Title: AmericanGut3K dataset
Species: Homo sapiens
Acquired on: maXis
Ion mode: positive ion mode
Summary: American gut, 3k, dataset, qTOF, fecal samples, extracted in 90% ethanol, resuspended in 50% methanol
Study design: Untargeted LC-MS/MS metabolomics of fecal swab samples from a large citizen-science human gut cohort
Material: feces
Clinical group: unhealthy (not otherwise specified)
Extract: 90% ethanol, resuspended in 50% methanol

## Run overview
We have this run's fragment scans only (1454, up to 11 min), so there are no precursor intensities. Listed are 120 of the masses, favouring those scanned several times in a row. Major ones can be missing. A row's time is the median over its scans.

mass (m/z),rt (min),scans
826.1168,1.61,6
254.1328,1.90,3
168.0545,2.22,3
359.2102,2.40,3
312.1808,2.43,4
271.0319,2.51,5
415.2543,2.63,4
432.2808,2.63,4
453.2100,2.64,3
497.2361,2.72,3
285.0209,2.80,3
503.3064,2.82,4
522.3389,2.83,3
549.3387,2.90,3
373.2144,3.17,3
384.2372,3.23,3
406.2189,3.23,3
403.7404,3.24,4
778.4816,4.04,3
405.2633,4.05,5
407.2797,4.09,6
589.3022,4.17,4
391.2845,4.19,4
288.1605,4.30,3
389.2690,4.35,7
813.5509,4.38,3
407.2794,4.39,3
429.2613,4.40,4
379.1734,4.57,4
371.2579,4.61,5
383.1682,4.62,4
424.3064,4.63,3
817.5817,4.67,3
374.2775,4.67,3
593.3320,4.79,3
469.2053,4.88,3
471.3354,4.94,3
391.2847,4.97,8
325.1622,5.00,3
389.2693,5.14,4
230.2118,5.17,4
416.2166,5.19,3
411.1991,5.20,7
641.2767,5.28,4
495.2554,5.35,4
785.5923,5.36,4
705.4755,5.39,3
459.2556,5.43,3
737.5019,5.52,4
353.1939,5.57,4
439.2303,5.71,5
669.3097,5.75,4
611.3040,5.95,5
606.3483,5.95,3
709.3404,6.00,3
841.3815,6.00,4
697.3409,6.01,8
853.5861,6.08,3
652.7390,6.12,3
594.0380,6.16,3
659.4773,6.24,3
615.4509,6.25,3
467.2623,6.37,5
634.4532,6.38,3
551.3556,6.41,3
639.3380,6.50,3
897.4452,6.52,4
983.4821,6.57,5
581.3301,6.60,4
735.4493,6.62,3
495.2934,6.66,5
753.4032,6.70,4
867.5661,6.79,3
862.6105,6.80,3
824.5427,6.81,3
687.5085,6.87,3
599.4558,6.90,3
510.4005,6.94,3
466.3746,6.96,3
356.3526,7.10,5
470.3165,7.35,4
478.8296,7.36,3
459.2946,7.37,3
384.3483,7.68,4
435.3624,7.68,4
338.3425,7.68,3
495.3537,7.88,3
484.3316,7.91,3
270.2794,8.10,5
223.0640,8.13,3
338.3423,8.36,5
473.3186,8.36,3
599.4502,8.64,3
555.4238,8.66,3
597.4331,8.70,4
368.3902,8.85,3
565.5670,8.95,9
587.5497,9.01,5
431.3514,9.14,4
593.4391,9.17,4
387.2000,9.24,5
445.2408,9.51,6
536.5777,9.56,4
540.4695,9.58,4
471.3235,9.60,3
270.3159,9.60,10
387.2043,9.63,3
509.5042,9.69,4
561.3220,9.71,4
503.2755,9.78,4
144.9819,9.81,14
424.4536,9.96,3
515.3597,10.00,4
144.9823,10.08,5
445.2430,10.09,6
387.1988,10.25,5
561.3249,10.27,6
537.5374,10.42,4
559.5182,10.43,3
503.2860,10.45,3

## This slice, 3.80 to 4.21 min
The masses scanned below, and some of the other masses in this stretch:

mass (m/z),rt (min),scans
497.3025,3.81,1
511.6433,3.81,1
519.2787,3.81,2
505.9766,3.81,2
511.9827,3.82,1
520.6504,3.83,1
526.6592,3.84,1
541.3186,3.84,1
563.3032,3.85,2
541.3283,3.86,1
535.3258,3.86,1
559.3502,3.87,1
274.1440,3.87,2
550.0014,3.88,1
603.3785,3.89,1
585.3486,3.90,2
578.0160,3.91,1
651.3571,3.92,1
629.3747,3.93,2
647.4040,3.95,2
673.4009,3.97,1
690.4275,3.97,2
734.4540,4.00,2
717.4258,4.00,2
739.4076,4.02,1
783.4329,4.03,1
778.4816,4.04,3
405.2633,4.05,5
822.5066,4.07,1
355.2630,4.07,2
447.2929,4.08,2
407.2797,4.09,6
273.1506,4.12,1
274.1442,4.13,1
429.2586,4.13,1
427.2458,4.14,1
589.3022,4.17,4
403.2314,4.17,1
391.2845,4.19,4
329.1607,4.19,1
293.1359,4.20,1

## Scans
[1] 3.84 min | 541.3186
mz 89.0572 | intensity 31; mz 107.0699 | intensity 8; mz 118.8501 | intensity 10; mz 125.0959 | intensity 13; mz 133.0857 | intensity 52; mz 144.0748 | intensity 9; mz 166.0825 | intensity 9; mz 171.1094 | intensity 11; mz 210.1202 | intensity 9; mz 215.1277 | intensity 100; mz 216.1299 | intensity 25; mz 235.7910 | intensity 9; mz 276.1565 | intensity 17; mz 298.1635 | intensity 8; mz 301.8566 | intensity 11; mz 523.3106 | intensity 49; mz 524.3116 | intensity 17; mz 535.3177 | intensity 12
C25H49O12+; most likely C25H48O12 as [M+H]+. No structure assigned. This scan alone may not settle the call.
Annotated peaks:
  107.0699 C4H11O3+
  125.0959 C8H13O+
  133.0857 C6H13O3+
  215.1277 C11H19O4+
  523.3106 C25H47O11+ loss of H2O
Chance of each structure for C25H48O12 [M+H]+:
  0.14 O=C(O)CCCCCCCC(=O)OCCOCCOCCOCCOCCOCCOCCOCCO (in silico)
  0.86 other

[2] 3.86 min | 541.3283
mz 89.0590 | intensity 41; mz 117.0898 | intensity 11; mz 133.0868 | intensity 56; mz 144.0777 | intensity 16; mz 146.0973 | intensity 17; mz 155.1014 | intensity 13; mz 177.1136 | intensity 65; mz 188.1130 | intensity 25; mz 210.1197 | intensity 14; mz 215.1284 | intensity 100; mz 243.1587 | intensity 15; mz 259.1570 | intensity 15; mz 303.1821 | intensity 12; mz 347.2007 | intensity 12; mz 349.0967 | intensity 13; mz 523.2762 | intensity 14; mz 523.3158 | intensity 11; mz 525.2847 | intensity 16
Precursor loses H2O to 523.3158. Low-mass fragments fit 89.0590 C4H9O2+. No confident formula. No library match.

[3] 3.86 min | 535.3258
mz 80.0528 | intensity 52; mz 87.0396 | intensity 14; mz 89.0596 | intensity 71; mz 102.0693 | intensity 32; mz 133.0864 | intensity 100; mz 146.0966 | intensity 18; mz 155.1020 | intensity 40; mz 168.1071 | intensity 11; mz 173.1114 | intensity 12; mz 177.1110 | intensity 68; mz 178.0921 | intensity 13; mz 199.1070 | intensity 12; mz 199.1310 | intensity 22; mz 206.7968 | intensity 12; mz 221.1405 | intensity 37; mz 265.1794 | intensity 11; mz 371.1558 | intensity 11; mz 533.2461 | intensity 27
Low-mass fragments fit 146.0966 C10H12N+, 133.0864 C6H13O3+, 89.0596 C4H9O2+. No confident formula. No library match.

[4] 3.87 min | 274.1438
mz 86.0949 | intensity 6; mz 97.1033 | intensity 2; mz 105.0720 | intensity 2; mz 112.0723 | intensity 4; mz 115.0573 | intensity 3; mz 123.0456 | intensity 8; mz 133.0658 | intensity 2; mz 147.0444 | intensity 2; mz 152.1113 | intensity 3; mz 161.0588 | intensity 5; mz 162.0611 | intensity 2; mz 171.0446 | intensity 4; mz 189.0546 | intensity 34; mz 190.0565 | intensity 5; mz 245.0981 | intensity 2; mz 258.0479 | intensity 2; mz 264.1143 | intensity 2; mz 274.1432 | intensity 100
The ion is C16H20NO3+. This scan alone may not settle the call.
Annotated peaks:
  147.0444 C9H7O2+ loss of C7H13NO
  161.0588 C10H9O2+ loss of C6H11NO
  171.0446 C11H7O2+ loss of C5H13NO
  189.0546 C11H9O3+ loss of C5H11N
  274.1432 C16H20NO3+ precursor

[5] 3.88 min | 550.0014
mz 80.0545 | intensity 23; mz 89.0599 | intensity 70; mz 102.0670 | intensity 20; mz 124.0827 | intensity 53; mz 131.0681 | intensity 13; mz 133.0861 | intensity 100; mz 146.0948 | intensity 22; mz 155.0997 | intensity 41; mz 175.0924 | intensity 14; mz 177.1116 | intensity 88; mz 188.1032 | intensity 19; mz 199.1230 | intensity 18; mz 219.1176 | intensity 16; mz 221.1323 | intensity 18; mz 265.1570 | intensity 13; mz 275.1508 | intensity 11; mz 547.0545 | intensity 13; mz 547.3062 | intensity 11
Low-mass fragments fit 133.0861 C6H13O3+, 89.0599 C4H9O2+. No confident formula. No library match.

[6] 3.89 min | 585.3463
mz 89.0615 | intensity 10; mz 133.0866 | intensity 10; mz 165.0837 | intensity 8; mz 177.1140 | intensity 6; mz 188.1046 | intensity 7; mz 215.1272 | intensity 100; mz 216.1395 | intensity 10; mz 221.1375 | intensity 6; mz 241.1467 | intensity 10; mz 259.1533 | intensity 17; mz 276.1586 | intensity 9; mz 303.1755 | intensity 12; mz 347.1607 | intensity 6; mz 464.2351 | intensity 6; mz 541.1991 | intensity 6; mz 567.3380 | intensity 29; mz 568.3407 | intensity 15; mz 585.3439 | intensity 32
C27H53O13+; most likely C27H52O13 as [M+H]+. No structure assigned. This scan alone may not settle the call.
Annotated peaks:
  133.0866 C6H13O3+
  215.1272 C11H19O4+
  221.1375 C10H21O5+
  259.1533 C13H23O5+
  303.1755 C22H23O+
  567.3380 C27H51O12+ loss of H2O
  585.3439 C27H53O13+ precursor
Chance of each structure for C27H52O13 [M+H]+:
  0.35 C#CCOCCOCCOCCOCCOCCOCCOCCOCCOCCOCCOCCOCCO
  0.65 other

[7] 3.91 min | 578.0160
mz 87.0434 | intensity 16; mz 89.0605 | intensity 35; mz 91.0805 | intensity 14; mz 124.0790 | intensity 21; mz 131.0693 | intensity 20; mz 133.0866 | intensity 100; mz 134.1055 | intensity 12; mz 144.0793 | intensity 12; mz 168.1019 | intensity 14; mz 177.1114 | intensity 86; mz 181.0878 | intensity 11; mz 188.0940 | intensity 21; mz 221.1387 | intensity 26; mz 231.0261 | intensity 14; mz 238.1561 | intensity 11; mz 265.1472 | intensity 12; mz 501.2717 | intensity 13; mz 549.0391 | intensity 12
Low-mass fragments fit 133.0866 C6H13O3+, 89.0605 C4H9O2+, 87.0434 C4H7O2+. No confident formula. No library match.

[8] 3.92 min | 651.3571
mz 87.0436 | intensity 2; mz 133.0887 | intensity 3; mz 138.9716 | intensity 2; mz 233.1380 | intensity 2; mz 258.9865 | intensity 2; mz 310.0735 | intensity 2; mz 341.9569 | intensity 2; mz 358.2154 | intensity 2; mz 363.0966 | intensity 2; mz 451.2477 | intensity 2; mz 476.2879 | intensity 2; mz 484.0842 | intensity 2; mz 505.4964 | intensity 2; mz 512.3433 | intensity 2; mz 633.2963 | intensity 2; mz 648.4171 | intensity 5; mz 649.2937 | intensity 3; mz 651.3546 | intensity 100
Ion formula probably C29H56NaO14+. This ion alone may not settle the call.

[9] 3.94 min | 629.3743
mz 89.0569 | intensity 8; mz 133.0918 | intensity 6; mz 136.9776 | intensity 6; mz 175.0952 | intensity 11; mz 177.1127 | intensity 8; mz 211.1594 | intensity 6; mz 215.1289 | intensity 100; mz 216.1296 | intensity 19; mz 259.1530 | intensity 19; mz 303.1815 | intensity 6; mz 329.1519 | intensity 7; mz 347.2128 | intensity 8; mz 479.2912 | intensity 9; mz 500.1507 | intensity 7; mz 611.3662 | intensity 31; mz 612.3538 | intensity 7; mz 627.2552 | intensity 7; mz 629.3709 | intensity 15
Ion formula probably C29H57O14+. This scan alone may not settle the call.

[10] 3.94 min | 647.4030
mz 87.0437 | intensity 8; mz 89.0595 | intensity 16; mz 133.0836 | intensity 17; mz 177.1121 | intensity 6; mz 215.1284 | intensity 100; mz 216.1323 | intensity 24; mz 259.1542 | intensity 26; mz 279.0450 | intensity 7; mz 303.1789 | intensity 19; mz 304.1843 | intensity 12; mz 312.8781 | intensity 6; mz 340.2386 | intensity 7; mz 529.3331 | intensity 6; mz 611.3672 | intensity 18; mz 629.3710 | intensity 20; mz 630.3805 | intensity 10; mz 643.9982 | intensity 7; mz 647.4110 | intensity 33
Low-mass fragments fit 89.0595 C4H9O2+, 87.0437 C4H7O2+. No confident formula. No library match.

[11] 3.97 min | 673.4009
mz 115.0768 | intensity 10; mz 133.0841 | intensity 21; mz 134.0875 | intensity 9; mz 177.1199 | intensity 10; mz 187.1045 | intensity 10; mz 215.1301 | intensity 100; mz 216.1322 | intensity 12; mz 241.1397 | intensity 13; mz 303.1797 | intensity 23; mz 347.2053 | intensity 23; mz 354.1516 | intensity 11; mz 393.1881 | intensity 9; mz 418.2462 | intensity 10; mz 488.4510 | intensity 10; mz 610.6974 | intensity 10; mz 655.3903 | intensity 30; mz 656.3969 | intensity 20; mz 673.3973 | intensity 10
Ion formula probably C31H61O15+. This scan alone may not settle the call. Much of the strong signal is not assigned to this ion.

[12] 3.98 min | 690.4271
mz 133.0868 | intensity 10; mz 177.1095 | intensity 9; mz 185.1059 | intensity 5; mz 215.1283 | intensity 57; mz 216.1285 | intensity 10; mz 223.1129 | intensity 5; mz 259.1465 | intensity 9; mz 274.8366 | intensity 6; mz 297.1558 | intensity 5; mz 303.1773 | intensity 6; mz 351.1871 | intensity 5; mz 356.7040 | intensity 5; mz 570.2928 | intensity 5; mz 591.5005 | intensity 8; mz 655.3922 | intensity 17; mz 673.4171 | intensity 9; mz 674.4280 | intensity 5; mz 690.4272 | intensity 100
C31H64NO15+; most likely C31H60O15 as [M+NH4]+. No structure assigned. This scan alone may not settle the call.
Annotated peaks:
  215.1283 C11H19O4+
  259.1465 C20H19+
  655.3922 C31H59O14+ loss of H2O + NH3
  690.4272 C31H64NO15+ precursor
Chance of each structure for C31H60O15 [M+NH4]+:
  0.16 O=C(O)CCCCCCCC(=O)OCCOCCOCCOCCOCCOCCOCCOCCOCCOCCOCCO (in silico)
  0.84 other

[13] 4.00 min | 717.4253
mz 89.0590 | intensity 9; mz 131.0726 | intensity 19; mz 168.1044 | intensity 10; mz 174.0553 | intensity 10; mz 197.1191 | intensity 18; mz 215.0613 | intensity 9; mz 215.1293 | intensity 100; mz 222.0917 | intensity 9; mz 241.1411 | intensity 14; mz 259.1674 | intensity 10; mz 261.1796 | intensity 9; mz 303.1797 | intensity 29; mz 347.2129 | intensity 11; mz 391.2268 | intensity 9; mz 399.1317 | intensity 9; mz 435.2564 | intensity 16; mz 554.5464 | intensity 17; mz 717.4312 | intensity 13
The ion is C33H65O16+. This scan alone may not settle the call.

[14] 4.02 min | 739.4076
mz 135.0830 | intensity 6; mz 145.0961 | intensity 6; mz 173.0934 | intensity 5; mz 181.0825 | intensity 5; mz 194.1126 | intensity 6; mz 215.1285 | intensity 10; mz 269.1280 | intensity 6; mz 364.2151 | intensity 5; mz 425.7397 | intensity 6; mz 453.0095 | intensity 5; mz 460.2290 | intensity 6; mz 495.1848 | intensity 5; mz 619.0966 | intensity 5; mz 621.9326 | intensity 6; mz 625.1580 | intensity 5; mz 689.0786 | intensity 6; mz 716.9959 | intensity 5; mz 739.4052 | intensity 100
The ion is C33H64NaO16+. This ion alone may not settle the call.

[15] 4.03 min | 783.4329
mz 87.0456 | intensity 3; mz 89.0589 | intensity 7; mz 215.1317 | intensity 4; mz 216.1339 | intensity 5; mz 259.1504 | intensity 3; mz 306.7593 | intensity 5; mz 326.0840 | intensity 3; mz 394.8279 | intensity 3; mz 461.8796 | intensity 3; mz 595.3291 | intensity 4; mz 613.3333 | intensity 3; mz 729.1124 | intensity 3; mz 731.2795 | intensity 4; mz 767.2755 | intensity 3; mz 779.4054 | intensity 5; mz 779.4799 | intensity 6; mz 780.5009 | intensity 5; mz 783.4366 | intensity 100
Ion formula probably C35H68NaO17+. This ion alone may not settle the call.

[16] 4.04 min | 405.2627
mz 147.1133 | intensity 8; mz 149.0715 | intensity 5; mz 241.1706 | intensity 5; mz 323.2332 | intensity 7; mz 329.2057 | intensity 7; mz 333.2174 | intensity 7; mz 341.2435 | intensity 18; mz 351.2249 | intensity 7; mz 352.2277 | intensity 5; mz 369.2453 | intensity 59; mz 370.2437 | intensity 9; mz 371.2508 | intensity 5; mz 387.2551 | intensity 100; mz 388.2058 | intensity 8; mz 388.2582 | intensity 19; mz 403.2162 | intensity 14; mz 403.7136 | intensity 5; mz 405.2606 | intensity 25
The ion is C24H37O5+. This scan alone may not settle the call.

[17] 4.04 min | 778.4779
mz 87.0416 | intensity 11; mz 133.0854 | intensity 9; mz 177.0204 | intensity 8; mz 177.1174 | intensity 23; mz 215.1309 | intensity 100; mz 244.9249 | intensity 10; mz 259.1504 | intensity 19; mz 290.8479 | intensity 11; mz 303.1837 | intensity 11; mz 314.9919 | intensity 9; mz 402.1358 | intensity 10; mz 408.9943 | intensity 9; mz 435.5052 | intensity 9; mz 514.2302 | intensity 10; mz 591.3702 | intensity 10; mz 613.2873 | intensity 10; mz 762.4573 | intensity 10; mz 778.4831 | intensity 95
The ion is C35H72NO17+. This scan alone may not settle the call.
Annotated peaks:
  133.0854 C6H13O3+
  215.1309 C14H17NO+•
  303.1837 C18H25NO3+•
  778.4831 C35H72NO17+ precursor

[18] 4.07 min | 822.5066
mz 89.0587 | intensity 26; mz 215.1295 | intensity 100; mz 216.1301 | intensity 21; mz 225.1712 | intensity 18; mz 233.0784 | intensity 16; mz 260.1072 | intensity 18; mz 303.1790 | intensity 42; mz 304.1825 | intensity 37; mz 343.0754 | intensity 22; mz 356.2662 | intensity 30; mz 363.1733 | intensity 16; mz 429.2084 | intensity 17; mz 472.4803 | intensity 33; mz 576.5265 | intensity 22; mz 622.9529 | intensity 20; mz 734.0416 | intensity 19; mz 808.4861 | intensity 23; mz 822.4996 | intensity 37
The ion is C37H76NO18+. This scan alone may not settle the call.
Annotated peaks:
  89.0587 C4H9O2+
  215.1295 C14H17NO+•
  260.1072 C18H14NO+
  303.1790 C15H27O6+
  304.1825 C22H24O+•
  363.1733 C27H23O+
  808.4861 C36H74NO18+ loss of CH2
  822.4996 C37H76NO18+ precursor

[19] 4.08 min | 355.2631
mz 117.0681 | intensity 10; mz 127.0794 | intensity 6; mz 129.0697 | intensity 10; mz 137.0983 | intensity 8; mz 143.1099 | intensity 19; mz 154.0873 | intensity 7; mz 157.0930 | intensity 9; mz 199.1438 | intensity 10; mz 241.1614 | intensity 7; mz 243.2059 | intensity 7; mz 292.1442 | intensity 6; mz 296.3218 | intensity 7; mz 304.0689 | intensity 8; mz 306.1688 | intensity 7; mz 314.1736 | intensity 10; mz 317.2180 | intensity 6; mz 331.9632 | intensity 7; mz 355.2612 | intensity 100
Ion formula probably C24H35O2+.

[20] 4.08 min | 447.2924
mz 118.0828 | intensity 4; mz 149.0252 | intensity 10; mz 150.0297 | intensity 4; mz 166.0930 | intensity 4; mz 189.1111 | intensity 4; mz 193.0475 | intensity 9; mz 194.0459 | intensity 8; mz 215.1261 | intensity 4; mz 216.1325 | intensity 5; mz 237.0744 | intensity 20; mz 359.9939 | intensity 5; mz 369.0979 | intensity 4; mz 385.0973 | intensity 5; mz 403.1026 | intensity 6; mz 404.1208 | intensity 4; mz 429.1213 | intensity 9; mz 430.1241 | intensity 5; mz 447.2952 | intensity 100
The ion is C21H44NaO8+. This ion alone may not settle the call.

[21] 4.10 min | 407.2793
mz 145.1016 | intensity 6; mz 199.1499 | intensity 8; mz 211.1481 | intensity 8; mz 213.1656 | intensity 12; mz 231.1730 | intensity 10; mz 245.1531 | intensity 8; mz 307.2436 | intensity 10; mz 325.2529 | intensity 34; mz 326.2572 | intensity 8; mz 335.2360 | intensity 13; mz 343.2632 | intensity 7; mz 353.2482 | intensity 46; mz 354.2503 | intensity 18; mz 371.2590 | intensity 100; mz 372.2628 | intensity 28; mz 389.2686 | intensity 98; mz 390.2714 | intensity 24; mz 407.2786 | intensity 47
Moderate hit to 3-alpha-7-beta-12-keto, CC(CCC(=O)O)C1CCC2C3C(O)CC4CC(O)CCC4(C)C3CC(=O)C12C; C24H38O5 as [M+H]+. The formula is firmer than the structure. Compound class: Lipids and lipid-like molecules > Steroids and steroid derivatives.
Annotated peaks:
  145.1016 C11H13+
  211.1481 C16H19+
  231.1730 C16H23O+ loss of C8H16O4
  245.1531 C16H21O2+ loss of C8H18O3
  325.2529 C23H33O+
  335.2360 C24H31O+
  343.2632 C23H35O2+ loss of CH2O2 + H2O
  353.2482 C24H33O2+ loss of 3 H2O
  371.2590 C24H35O3+ loss of 2 H2O
  389.2686 C24H37O4+ loss of H2O
  407.2786 C24H39O5+ precursor

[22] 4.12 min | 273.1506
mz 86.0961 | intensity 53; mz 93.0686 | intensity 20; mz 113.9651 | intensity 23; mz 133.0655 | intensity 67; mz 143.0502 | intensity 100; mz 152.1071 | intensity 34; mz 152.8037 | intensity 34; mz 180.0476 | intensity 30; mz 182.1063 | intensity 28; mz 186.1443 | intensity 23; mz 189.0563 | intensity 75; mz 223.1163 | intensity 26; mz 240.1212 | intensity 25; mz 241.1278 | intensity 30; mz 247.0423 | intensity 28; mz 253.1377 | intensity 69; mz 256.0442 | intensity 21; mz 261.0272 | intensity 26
No confident formula. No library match.

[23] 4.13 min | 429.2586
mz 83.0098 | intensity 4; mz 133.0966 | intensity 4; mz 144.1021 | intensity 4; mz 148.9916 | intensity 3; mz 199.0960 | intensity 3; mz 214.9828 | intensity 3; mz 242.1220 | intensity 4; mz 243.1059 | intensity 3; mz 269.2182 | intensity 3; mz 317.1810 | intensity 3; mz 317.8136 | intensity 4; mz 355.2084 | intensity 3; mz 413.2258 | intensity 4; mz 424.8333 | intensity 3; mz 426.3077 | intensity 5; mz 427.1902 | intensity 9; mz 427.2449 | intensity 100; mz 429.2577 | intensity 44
Comes out with scan 21, and together they fit one molecule, C24H38O5, as [M+H]+ there and [M+Na]+ here. The ion is then C24H38NaO5+.

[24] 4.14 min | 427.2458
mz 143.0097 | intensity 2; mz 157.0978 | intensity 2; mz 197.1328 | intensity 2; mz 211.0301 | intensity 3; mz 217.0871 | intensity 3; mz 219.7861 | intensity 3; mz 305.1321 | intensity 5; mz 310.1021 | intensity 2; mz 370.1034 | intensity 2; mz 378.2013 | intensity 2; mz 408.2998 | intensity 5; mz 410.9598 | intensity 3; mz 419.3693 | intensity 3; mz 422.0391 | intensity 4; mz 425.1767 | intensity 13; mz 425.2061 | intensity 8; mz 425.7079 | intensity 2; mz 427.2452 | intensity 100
Ion formula probably C26H35O5+. This scan alone may not settle the call.

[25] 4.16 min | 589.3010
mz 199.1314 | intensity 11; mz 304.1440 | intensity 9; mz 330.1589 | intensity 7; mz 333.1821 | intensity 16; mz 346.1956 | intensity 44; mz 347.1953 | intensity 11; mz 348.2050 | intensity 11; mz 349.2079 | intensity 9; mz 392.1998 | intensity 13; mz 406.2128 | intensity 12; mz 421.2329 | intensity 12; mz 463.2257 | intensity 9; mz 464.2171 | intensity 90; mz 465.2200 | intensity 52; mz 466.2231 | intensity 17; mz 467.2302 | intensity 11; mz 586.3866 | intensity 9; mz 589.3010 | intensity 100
Ion formula probably C33H41N4O6+. Class: Tetrapyrroles and derivatives. This scan alone may not settle the call.
Annotated peaks:
  304.1440 C19H18N3O+
  330.1589 C21H20N3O+
  346.1956 C15H28N3O6+
  347.1953 C19H27N2O4+
  348.2050 C22H26N3O+
  349.2079 C14H29N4O6+
  392.1998 C28H26NO+ loss of C5H15N3O5
  406.2128 C24H28N3O3+ loss of C9H13NO3
  421.2329 C22H33N2O6+ loss of C11H8N2
  464.2171 C26H30N3O5+ loss of C7H11NO
  589.3010 C33H41N4O6+ precursor

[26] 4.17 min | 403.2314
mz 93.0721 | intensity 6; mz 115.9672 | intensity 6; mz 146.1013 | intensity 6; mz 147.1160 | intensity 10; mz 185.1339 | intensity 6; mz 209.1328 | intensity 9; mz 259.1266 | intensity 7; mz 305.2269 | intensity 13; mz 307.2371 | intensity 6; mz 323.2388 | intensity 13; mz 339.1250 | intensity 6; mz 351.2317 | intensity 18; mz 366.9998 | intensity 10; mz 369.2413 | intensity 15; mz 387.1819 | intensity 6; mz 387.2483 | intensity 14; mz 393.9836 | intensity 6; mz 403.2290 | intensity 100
Ion formula probably C24H35O3S+. This scan alone may not settle the call.

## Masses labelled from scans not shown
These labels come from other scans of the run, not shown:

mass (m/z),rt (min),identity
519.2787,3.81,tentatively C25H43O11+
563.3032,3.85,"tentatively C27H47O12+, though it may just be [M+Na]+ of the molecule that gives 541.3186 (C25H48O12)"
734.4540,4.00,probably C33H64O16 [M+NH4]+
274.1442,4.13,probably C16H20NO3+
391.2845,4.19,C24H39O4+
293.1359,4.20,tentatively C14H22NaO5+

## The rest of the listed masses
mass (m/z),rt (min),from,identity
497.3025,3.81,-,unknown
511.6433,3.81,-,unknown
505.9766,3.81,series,"likely a PEG-type polymer or detergent, one of a series 44.026 Da apart in neutral mass"
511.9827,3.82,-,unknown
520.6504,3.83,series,"likely a PEG-type polymer or detergent, one of a series 44.026 Da apart in neutral mass"
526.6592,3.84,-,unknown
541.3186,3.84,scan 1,"probably C25H48O12 [M+H]+, in a PEG-type series, so probably a contaminant"
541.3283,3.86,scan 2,unknown
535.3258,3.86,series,"likely a PEG-type polymer or detergent, one of a series 44.026 Da apart in neutral mass"
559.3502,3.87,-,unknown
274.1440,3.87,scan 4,probably C16H20NO3+
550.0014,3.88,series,"likely a PEG-type polymer or detergent, one of a series 44.026 Da apart in neutral mass"
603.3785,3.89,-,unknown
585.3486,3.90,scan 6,"probably C27H52O13 [M+H]+, in a PEG-type series, so probably a contaminant"
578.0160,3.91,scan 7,unknown
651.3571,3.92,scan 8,tentatively C29H56NaO14+
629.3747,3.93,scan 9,"tentatively C29H57O14+, in a PEG-type series, so probably a contaminant"
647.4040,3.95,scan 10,unknown
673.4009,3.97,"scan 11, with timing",probably [M+H]+ of the molecule that gives 690.4275 (C31H60O15)
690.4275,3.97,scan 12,probably C31H60O15 [M+NH4]+
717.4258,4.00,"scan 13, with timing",probably [M+H]+ of the molecule that gives 734.4540 (C33H64O16)
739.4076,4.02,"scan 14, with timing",probably [M+Na]+ of the molecule that gives 734.4540 (C33H64O16)
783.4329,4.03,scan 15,tentatively C35H68NaO17+
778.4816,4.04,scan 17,probably C35H72NO17+
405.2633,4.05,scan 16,probably C24H37O5+
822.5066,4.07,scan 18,probably C37H76NO18+
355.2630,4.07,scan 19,tentatively C24H35O2+
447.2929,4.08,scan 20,probably C21H44NaO8+
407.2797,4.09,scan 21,"tentatively 3-alpha-7-beta-12-keto or an isomer, C24H38O5 [M+H]+"
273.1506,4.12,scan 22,unknown
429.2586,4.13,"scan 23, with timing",probably [M+Na]+ of the molecule that gives 407.2797 (tentatively 3-alpha-7-beta-12-keto or an isomer)
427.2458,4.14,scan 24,tentatively C26H35O5+
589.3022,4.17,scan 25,tentatively C33H41N4O6+
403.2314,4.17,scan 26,tentatively C24H35O3S+
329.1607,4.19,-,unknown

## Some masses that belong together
- At 3.97 min, 2 masses probably come from one molecule, C31H60O15: 690.4275 [M+NH4]+ and 673.4009 [M+H]+.
- At 4.00 min, 3 masses probably come from one molecule, C33H64O16: 734.4540 [M+NH4]+, 717.4258 [M+H]+ and 739.4076 [M+Na]+.
- At 4.09 min, 2 masses probably come from one molecule, tentatively 3-alpha-7-beta-12-keto or an isomer (C24H38O5): 407.2797 [M+H]+ and 429.2586 [M+Na]+.